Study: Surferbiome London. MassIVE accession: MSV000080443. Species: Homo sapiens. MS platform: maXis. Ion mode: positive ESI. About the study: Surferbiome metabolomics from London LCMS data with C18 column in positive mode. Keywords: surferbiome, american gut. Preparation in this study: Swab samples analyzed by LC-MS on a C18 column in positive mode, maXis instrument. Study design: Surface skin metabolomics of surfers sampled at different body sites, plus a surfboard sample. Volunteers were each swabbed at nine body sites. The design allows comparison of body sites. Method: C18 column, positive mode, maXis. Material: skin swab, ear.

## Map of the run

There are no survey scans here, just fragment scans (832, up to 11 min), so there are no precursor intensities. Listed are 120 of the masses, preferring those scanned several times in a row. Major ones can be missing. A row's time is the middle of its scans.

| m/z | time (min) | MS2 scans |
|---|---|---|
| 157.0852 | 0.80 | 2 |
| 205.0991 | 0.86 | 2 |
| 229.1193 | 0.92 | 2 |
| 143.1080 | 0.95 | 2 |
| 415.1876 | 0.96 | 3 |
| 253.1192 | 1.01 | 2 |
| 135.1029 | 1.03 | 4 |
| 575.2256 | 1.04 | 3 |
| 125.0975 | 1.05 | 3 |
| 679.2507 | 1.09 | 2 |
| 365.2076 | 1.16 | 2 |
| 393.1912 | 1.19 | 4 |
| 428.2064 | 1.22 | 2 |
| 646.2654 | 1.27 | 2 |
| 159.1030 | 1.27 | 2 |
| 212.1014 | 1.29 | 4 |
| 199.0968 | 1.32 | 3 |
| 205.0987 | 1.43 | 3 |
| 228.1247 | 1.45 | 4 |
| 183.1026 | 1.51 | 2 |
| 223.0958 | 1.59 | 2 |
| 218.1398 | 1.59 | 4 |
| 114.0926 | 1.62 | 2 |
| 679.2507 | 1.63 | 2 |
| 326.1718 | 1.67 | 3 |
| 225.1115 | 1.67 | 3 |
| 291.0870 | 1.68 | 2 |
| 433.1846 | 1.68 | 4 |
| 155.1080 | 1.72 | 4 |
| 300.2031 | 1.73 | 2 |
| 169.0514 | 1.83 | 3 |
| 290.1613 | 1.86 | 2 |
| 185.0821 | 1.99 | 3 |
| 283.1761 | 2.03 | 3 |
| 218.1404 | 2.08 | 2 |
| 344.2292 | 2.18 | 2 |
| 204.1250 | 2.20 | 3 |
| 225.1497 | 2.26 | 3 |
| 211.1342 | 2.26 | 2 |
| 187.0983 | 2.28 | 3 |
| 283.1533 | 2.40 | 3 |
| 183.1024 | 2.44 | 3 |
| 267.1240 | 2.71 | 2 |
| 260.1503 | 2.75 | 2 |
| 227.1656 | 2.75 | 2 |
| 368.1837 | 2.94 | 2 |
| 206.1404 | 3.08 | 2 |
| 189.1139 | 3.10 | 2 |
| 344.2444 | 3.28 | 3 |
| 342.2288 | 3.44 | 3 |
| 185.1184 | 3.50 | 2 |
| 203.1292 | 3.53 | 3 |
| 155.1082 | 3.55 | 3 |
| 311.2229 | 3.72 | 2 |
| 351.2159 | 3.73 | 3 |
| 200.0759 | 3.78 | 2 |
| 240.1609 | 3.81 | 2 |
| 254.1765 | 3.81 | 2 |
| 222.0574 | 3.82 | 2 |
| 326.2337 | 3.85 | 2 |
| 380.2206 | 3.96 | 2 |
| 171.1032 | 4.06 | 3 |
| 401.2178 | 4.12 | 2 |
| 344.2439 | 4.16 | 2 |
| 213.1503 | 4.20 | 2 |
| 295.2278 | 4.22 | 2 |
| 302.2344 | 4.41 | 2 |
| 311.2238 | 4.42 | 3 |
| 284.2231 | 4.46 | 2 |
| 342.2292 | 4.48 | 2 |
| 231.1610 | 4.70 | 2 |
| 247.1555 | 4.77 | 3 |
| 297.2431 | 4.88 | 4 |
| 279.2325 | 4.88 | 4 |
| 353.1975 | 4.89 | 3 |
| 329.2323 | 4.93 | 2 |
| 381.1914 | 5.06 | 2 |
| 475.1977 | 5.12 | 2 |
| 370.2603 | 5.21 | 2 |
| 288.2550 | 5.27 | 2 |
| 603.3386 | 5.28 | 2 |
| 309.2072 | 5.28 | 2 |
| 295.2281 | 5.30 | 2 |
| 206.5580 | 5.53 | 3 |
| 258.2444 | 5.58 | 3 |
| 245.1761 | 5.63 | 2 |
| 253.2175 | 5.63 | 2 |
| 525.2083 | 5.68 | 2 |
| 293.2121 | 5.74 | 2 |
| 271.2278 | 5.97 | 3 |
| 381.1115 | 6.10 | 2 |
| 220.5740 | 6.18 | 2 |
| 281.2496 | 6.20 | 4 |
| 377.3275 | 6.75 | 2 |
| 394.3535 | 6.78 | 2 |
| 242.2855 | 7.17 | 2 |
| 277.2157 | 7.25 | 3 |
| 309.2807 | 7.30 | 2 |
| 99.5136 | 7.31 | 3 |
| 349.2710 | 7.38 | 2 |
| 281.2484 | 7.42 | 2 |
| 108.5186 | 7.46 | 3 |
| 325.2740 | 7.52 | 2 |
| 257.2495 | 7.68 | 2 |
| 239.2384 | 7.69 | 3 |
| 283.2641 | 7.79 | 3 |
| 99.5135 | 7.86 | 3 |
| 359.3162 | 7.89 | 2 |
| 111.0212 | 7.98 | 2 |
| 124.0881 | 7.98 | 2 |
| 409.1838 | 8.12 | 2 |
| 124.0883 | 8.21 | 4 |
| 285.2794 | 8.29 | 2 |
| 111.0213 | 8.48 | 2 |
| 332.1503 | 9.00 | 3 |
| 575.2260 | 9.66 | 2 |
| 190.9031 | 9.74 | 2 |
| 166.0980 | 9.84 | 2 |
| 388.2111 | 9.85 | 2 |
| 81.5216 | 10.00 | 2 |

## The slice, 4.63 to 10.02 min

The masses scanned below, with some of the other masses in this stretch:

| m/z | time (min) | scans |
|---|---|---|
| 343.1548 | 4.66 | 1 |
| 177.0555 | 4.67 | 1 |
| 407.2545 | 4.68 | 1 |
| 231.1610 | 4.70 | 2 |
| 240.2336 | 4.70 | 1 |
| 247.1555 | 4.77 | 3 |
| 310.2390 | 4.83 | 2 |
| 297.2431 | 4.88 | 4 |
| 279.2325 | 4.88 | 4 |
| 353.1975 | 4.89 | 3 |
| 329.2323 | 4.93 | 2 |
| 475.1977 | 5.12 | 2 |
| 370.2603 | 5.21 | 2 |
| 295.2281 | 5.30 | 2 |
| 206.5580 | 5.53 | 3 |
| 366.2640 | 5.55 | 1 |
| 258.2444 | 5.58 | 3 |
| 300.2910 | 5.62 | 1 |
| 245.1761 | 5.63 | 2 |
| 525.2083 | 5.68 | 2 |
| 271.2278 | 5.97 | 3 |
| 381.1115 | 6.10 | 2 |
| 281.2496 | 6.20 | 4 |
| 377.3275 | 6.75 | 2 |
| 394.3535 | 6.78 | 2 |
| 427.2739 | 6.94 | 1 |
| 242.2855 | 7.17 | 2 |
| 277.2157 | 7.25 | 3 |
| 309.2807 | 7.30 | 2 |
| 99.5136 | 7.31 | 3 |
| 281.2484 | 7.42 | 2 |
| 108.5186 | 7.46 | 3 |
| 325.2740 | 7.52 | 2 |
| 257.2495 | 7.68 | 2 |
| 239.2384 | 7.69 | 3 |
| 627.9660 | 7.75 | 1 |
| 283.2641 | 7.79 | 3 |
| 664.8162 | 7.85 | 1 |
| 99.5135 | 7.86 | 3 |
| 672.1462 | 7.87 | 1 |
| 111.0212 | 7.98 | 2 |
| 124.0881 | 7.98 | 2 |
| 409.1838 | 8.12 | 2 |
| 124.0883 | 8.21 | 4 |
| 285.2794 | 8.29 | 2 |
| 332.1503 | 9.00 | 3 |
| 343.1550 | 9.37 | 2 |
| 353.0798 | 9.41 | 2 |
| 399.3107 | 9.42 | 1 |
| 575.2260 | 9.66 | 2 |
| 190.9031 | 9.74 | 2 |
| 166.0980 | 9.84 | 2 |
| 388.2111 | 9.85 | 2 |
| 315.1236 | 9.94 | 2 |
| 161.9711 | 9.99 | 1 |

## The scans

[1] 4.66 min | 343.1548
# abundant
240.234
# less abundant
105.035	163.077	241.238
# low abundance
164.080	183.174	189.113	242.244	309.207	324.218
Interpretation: Best ion formula, uncertain: C20H23O5+. A better scan would help confirm this. Much of the strong signal is not assigned to this ion.

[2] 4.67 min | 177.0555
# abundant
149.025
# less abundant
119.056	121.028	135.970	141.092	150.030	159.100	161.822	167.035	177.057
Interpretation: Ion formula C10H9O3+; adduct and structure open. A better scan would help confirm this.

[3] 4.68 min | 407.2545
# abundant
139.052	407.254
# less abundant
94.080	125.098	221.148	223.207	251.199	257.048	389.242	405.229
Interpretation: Neutral losses: H2O to 389.242. No confident formula. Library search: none.

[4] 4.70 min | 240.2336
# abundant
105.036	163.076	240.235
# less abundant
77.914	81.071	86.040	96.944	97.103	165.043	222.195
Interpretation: No confident formula. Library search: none.

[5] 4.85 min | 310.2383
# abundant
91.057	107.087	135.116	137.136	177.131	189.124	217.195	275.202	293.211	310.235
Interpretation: Best ion formula, uncertain: C18H32NO3+. Much of the strong signal is not assigned to this ion.

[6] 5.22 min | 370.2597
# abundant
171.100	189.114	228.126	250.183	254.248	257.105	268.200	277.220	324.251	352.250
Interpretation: Ion formula C20H36NO5+; adduct and structure open. Much of the strong signal is not assigned to this ion.

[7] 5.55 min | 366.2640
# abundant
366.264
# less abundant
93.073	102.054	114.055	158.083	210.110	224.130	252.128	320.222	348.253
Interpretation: Best ion formula, uncertain: C21H36NO4+.

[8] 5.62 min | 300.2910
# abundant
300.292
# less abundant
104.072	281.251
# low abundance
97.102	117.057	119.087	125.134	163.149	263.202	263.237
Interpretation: No confident formula. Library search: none.

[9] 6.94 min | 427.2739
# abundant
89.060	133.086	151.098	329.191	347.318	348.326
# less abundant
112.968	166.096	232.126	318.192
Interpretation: Low-mass fragments fit 166.096 C8H12N3O+, 89.060 C4H9O2+. No confident formula. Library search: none.

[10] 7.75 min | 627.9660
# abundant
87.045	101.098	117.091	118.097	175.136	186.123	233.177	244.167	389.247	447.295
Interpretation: Low-mass fragments fit 118.097 C4H12N3O+, 117.091 C6H13O2+. No confident formula. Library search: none.

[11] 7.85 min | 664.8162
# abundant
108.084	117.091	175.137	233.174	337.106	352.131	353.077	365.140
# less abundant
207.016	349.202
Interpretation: Low-mass fragments fit 117.091 C6H13O2+. No confident formula. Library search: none.

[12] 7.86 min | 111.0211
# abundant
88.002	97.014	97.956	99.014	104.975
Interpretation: Best ion formula, uncertain: C3H8ClO2+. Much of the strong signal is not assigned to this ion.

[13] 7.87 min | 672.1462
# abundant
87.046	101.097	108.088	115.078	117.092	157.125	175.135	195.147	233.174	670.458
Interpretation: No confident formula. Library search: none.

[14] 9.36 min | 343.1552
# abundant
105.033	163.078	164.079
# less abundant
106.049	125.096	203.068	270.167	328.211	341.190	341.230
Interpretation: Ion formula C20H23O5+; adduct and structure open. Much of the strong signal is not assigned to this ion.

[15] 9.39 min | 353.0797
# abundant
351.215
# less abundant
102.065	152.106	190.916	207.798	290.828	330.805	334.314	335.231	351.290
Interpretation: Low-mass fragments fit 102.065 C3H8N3O+. No confident formula. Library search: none.

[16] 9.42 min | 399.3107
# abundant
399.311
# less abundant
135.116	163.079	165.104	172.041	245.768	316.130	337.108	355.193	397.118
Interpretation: Low-mass fragments fit 135.116 C10H15+. No confident formula. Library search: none.

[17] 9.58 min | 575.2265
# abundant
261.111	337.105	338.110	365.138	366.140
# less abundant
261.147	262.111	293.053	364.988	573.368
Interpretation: Best ion formula, uncertain: C31H36NaO9+. A better scan would help confirm this. (p = 0.58).
Fragment ions:
  261.111: C15H17O4+
  261.147: C16H21O3+
  365.138: C22H21O5+

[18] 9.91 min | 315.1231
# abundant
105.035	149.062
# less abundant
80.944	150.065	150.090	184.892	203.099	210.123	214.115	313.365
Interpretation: Best ion formula, uncertain: C18H19O5+. A better scan would help confirm this. Much of the strong signal is not assigned to this ion.

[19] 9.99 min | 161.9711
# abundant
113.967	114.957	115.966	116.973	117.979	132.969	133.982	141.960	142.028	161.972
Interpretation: Reads as inorganic or metal-containing ion. (p = 0.65)

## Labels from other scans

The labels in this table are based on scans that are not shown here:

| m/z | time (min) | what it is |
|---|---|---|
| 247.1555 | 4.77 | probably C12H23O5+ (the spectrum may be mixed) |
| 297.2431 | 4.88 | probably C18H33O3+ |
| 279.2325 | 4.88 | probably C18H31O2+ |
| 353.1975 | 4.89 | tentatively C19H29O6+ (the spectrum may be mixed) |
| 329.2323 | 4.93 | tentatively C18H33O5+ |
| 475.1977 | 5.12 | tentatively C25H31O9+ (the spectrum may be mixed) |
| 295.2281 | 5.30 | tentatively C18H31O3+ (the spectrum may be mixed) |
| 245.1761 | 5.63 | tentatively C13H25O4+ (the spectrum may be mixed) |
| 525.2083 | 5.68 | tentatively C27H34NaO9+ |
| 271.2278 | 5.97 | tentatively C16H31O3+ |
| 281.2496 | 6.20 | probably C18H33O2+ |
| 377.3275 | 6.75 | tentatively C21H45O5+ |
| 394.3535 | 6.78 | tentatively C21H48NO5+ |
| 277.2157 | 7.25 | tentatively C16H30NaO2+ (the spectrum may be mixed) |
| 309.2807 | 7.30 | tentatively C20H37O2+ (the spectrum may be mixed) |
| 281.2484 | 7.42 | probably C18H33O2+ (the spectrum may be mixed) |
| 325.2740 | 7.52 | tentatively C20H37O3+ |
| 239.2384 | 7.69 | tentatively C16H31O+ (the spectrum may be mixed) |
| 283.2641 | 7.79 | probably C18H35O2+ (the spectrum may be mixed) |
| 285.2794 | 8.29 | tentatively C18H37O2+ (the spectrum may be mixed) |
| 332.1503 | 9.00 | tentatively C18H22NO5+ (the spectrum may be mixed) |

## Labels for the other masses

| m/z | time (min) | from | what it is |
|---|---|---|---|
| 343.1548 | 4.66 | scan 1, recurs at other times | tentatively C20H23O5+ (the spectrum may be mixed) (perhaps background, or a peak's tail) |
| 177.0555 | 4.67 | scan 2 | probably C10H9O3+ |
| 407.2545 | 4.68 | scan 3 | unassigned |
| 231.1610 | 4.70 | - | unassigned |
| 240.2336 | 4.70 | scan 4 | unassigned |
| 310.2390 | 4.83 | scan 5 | tentatively C18H32NO3+ (the spectrum may be mixed) |
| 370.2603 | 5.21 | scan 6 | probably C20H36NO5+ (the spectrum may be mixed) |
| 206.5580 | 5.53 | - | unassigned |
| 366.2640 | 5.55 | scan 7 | tentatively C21H36NO4+ |
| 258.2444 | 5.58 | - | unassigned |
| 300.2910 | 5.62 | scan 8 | unassigned |
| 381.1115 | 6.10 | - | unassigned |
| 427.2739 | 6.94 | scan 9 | unassigned |
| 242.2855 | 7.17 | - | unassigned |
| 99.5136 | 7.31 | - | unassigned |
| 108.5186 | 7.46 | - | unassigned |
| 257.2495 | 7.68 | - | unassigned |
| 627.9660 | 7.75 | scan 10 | unassigned |
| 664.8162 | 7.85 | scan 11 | unassigned |
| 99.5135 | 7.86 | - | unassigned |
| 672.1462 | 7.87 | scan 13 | unassigned |
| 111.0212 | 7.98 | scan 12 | tentatively C3H8ClO2+ (the spectrum may be mixed) |
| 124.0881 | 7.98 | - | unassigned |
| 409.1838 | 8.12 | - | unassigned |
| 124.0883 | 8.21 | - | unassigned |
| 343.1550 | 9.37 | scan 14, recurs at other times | probably C20H23O5+ (the spectrum may be mixed) (perhaps background, or a peak's tail) |
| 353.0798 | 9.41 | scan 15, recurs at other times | unassigned (perhaps background, or a peak's tail) |
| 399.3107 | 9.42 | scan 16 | unassigned |
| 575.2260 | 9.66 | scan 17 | tentatively C31H36NaO9+ |
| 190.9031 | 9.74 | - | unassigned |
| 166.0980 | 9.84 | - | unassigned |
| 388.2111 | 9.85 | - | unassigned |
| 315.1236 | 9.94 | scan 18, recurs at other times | tentatively C18H19O5+ (the spectrum may be mixed) (perhaps background, or a peak's tail) |
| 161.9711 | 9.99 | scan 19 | probably an inorganic or metal-containing ion |